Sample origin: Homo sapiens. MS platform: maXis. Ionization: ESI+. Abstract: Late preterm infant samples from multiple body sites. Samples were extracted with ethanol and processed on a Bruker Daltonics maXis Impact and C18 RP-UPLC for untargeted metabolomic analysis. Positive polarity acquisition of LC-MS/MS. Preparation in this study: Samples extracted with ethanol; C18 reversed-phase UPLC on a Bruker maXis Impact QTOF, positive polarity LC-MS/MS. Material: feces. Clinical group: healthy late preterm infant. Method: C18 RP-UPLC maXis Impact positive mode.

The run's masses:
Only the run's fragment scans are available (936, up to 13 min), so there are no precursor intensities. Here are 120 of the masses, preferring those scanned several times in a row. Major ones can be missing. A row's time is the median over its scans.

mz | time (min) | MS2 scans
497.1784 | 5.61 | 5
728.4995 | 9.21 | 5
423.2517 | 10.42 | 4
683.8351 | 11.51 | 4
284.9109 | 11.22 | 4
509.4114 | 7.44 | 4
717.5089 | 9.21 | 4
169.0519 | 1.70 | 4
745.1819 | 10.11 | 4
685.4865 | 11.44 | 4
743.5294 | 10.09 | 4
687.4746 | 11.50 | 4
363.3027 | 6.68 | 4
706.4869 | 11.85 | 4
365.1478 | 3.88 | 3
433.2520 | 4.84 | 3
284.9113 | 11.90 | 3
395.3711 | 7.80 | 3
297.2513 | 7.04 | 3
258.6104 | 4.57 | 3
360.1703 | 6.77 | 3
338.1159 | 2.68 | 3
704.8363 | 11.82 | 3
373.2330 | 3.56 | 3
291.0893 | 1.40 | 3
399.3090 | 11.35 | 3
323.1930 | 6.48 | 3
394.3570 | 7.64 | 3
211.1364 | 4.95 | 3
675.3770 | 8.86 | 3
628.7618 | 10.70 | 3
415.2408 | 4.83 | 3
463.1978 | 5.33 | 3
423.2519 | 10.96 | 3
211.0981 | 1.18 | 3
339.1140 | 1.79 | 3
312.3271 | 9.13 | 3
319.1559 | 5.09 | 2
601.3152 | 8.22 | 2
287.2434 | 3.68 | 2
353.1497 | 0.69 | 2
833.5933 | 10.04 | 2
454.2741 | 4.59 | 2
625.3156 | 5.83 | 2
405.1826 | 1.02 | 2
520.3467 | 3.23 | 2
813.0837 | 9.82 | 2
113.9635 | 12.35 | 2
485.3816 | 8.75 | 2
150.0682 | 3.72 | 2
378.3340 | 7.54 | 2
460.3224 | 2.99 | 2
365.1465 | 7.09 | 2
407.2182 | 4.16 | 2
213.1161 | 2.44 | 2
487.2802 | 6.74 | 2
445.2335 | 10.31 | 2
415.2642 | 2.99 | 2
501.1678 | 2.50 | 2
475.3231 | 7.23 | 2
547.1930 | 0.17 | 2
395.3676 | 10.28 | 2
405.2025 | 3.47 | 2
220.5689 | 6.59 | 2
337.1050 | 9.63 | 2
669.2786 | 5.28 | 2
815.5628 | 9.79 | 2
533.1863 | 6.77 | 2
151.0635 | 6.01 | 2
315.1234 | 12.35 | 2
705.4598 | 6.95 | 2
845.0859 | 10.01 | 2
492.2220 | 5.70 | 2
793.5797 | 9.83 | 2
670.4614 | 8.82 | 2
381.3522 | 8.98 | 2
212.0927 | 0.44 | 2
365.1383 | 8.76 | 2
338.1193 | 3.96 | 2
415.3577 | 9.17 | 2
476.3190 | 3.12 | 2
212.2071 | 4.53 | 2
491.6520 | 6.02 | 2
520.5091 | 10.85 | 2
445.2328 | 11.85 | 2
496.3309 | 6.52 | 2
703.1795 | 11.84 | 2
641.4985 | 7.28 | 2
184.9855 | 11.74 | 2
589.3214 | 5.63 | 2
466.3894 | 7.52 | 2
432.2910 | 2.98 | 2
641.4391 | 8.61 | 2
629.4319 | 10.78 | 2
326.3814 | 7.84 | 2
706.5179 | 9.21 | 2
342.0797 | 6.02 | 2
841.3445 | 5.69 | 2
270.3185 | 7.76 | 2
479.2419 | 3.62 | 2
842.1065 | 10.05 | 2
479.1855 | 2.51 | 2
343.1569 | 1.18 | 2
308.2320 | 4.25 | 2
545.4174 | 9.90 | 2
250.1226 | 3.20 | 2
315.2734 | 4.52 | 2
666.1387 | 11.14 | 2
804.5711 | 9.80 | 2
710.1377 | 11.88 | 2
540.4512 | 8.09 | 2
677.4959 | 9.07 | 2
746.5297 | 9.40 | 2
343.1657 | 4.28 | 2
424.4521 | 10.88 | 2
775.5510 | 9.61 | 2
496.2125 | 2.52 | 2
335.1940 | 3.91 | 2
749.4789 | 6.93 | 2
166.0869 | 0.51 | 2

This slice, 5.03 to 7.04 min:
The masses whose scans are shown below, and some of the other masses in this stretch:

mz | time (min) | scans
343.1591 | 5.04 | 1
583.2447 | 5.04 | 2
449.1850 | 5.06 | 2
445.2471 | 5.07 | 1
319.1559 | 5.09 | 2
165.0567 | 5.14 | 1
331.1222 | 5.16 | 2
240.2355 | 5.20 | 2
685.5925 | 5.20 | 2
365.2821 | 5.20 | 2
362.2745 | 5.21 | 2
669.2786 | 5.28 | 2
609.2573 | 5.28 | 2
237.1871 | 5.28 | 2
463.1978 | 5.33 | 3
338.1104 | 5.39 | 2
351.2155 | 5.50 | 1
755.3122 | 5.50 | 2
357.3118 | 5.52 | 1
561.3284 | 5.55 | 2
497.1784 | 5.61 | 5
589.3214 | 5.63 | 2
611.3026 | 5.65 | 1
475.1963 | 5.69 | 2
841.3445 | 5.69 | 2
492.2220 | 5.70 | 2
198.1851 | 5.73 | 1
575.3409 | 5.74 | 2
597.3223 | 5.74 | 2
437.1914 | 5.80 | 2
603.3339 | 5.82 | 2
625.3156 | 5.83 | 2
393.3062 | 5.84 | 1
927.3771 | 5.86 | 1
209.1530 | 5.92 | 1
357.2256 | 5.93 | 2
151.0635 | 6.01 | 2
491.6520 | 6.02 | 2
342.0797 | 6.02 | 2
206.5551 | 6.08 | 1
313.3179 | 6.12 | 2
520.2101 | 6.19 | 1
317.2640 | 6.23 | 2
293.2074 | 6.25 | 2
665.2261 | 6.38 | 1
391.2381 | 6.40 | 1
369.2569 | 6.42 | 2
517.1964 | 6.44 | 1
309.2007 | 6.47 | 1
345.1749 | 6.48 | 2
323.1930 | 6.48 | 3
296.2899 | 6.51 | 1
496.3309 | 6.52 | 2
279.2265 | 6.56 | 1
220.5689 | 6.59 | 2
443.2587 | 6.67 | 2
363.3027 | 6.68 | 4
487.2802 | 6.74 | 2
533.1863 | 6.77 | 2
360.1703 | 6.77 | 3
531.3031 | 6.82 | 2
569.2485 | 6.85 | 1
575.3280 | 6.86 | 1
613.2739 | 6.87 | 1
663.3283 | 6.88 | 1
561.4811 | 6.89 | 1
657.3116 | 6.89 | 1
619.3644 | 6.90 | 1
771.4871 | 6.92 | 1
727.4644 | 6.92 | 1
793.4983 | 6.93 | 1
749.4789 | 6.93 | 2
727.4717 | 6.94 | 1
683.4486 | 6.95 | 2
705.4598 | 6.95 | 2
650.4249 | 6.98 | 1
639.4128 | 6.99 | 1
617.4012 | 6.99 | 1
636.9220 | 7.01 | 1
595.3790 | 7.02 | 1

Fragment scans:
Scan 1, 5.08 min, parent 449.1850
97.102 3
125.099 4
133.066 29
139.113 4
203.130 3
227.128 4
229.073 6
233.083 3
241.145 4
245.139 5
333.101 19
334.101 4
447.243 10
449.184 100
Low-mass fragments fit 97.102 C7H13+.

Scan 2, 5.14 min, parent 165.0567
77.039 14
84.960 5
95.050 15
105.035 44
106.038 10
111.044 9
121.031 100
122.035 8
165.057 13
The ion is C9H9O3+. Much of the strong signal is not assigned to this ion.

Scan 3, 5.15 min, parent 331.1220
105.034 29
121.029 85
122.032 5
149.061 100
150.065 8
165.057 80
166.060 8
Ion C18H19O6+, likely [M+H]+ of C18H18O6; structure open. (p = 0.87). Likely class: Benzene and substituted derivatives. This scan alone may not settle the call.
Possible structures for C18H18O6 [M+H]+ (probability): O=C(OCCOCCOC(=O)c1ccc(O)cc1)c1ccccc1 (in silico), p=14% | O=C(OCCOCCOC(=O)c1ccccc1O)c1ccccc1 (in silico), p=5% | other, p=81%

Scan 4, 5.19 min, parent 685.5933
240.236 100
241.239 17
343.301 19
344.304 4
Ion formula probably C38H77N4O6+. This ion alone may not settle the call. Much of the strong signal is not assigned to this ion.

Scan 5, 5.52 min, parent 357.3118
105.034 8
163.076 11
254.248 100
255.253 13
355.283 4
Likely carboxymethyl-dimethyl-[3-(tridecanoylamino)propyl]azanium, CCCCCCCCCCCCC(=O)NCCC[N+](C)(C)CC(=O)[O-] or a close isomer (C20H40N2O3, [M+H]+). (p = 0.80)

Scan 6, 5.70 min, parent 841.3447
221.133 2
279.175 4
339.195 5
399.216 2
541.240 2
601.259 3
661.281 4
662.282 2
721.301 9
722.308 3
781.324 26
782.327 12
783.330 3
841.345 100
Mass differences fit C2H4O2 to 781.324, C6H12O6 to 661.281.

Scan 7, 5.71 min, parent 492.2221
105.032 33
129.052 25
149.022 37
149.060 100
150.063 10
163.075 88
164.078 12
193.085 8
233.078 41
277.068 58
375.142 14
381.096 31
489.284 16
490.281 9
Ion C25H34NO9+, likely [M+NH4]+ of C25H30O9; structure open. This ion alone may not settle the call. (p = 0.86)

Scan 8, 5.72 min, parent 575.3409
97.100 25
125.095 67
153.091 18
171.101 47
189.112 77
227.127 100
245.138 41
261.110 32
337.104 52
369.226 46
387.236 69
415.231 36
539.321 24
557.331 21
Ion formula probably C29H51O11+.

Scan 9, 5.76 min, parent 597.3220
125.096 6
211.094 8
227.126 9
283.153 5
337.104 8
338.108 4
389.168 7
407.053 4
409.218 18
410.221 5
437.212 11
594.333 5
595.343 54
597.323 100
The ion is C29H50NaO11+. This scan alone may not settle the call.

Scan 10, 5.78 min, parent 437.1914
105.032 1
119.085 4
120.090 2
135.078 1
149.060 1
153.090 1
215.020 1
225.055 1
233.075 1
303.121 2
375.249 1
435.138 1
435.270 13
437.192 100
Ion formula probably C24H30NaO6+. This scan alone may not settle the call.

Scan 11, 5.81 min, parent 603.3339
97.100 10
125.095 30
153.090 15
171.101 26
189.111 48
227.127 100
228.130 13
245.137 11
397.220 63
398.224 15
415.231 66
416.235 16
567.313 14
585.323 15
Ion formula probably C30H51O12+. This ion alone may not settle the call. (p = 0.85)

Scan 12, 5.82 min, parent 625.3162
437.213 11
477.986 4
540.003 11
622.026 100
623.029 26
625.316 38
Ion formula probably C30H50NaO12+. This scan alone may not settle the call. Much of the strong signal is not assigned to this ion.

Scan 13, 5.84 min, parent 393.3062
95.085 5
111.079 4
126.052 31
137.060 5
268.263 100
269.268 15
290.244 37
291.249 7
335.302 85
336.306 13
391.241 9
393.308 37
Likely Myristamidopropyl betaine, CCCCCCCCCCCCCC(=O)NCCC[N+](C)(C)CC(=O)[O-] or a close isomer (C21H42N2O3, [M+Na]+). (p = 0.71)

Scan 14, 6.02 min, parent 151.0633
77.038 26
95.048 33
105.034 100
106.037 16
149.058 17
Ion C6H7N4O+, likely [M+H]+ of C6H6N4O; structure open. This scan alone may not settle the call. (p = 0.72)

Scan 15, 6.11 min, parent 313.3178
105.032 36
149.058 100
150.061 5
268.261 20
Ion formula probably C19H41N2O+. Much of the strong signal is not assigned to this ion.

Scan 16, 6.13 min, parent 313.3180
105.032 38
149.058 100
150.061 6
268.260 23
Ion formula probably C19H41N2O+. Much of the strong signal is not assigned to this ion.

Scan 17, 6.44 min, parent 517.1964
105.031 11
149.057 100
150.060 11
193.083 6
Tentative formulas, best first: C25H35NaO8P+ 0.09.

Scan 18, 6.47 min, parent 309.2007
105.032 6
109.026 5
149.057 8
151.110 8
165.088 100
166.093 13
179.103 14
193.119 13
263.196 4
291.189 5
Tentative formulas, best first: C13H29N2O6+ 0.16.

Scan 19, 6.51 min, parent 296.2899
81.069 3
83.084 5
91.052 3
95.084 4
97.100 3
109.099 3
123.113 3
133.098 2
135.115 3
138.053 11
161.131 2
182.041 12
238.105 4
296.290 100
Low-mass fragments fit 83.084 C6H11+.

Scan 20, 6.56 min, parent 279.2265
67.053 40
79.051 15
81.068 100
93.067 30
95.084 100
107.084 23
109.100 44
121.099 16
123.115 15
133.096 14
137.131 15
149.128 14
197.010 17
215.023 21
Low-mass fragments fit 133.096 C5H13N2O2+.

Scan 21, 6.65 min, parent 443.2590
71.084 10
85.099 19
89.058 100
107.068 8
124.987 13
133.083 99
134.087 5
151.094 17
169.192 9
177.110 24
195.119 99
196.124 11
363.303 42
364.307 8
Ion formula probably C21H41NaO6P+. This ion alone may not settle the call.

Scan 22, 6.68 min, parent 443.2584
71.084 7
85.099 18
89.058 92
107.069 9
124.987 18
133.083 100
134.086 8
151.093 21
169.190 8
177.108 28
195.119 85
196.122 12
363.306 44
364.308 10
Ion formula probably C21H41NaO6P+. This ion alone may not settle the call.

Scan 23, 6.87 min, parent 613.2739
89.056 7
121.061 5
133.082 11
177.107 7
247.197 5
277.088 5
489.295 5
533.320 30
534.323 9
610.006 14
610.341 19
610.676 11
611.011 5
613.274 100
Mass differences fit SO3 to 533.320.

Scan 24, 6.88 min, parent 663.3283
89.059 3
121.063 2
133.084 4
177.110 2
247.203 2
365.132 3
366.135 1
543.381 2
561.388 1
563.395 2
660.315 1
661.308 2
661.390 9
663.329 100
Low-mass fragments fit 89.059 C4H9O2+.

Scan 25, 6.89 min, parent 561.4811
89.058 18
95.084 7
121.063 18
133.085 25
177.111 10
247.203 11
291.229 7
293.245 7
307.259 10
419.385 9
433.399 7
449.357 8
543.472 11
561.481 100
Ion formula probably C36H65O4+. This scan alone may not settle the call. (p = 0.88)

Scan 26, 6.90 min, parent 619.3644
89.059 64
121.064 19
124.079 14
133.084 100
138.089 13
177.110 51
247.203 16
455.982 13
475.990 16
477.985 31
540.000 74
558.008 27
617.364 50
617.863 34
Low-mass fragments fit 89.059 C4H9O2+.

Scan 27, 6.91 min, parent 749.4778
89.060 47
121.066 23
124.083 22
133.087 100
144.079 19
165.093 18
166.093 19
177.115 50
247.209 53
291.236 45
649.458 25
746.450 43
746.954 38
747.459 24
Low-mass fragments fit 89.060 C4H9O2+.

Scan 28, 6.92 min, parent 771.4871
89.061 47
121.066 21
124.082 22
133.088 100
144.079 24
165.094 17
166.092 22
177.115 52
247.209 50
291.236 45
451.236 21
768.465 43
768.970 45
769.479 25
Low-mass fragments fit 89.061 C4H9O2+.

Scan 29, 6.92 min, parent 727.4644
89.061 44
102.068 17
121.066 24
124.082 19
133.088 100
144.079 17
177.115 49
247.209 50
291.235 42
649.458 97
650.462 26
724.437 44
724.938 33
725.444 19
Low-mass fragments fit 89.061 C4H9O2+.

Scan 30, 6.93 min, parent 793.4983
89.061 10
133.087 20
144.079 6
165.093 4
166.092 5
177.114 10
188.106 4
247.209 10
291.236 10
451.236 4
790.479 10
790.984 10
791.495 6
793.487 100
Low-mass fragments fit 89.061 C4H9O2+.

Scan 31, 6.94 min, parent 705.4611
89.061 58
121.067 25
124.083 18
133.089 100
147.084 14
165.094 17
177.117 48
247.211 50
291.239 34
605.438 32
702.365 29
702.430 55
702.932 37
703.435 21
Low-mass fragments fit 89.061 C4H9O2+.

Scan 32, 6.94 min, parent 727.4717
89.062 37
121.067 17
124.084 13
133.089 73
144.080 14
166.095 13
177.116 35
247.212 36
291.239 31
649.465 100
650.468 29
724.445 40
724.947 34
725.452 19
Low-mass fragments fit 89.062 C4H9O2+.

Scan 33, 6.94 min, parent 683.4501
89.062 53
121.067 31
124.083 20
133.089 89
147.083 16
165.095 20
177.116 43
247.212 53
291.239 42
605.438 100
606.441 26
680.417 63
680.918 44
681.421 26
No confident match or formula.

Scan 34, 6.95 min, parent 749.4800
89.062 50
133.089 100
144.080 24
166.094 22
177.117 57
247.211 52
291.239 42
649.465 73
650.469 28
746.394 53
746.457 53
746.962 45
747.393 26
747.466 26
Low-mass fragments fit 89.062 C4H9O2+.

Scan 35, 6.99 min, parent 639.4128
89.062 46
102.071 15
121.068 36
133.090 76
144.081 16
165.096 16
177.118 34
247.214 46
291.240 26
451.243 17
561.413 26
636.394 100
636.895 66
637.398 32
Ion formula probably C33H60NaO10+. This scan alone may not settle the call.

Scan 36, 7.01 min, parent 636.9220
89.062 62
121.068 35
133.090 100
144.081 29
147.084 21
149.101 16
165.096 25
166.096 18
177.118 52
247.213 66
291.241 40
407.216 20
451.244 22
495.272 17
Not annotated.

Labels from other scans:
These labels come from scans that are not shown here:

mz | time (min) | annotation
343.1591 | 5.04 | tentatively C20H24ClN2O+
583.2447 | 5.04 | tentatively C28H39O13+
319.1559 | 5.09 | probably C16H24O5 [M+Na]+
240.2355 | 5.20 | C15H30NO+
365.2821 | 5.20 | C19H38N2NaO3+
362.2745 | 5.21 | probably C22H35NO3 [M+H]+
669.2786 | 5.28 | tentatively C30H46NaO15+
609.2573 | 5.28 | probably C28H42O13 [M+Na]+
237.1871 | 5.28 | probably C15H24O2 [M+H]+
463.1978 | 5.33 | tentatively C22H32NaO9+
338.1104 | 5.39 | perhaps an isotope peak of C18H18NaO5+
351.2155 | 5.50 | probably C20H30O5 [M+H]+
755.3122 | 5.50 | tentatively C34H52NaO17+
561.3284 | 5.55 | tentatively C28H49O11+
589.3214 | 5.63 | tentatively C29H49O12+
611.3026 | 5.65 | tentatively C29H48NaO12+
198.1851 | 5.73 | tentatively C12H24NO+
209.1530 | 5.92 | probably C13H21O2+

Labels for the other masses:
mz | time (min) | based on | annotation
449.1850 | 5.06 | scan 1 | unknown
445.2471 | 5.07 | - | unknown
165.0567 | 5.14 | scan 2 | probably C9H9O3+ (the spectrum may be mixed)
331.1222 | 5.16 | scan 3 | probably C18H18O6 [M+H]+
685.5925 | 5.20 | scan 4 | tentatively C38H77N4O6+ (the spectrum may be mixed)
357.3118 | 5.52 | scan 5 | likely carboxymethyl-dimethyl-[3-(tridecanoylamino)propyl]azanium or an isomer, C20H40N2O3 [M+H]+, usually a lab contaminant
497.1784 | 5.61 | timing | probably [M+Na]+ of the molecule that gives 492.2220 (C25H30O9)
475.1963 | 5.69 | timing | probably [M+H]+ of the molecule that gives 492.2220 (C25H30O9)
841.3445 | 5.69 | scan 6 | unknown
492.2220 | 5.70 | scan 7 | probably C25H30O9 [M+NH4]+
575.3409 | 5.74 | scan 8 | tentatively C29H51O11+
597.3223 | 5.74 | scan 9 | probably C29H50NaO11+
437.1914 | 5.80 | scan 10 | tentatively C24H30NaO6+
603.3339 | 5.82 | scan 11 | tentatively C30H51O12+
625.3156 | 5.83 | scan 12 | tentatively C30H50NaO12+ (the spectrum may be mixed)
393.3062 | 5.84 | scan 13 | likely Myristamidopropyl betaine or an isomer, C21H42N2O3 [M+Na]+, usually a lab contaminant
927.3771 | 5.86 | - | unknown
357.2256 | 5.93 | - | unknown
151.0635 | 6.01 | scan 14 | probably C6H6N4O [M+H]+
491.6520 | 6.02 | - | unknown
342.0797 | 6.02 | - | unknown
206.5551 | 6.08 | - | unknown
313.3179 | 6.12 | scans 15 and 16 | tentatively C19H41N2O+ (the spectrum may be mixed)
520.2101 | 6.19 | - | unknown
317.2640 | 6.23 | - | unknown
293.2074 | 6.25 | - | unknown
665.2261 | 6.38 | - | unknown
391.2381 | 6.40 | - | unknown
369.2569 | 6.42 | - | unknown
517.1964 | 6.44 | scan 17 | unknown
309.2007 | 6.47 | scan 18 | unknown
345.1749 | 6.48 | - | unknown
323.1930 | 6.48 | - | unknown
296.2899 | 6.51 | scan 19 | unknown
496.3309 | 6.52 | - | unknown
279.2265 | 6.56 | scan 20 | unknown
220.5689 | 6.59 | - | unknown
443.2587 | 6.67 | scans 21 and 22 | tentatively C21H41NaO6P+
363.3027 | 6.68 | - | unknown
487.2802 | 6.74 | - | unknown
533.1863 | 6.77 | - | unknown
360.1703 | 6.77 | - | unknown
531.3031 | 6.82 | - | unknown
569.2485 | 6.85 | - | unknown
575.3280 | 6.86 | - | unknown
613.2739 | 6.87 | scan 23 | unknown
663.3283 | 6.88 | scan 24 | unknown
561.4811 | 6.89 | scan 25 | tentatively C36H65O4+
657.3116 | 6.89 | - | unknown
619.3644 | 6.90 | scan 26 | unknown
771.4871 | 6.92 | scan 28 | unknown
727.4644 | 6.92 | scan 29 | unknown
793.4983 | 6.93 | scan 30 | unknown
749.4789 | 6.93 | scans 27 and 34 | unknown
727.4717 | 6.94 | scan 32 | unknown
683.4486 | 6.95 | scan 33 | unknown
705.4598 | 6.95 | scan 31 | unknown
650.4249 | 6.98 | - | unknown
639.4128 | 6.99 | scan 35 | tentatively C33H60NaO10+
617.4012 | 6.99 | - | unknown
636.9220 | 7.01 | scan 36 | unknown
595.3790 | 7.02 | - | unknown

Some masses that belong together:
- At 5.70 min, 3 masses probably come from one molecule, C25H30O9: 492.2220 [M+NH4]+, 475.1963 [M+H]+ and 497.1784 [M+Na]+.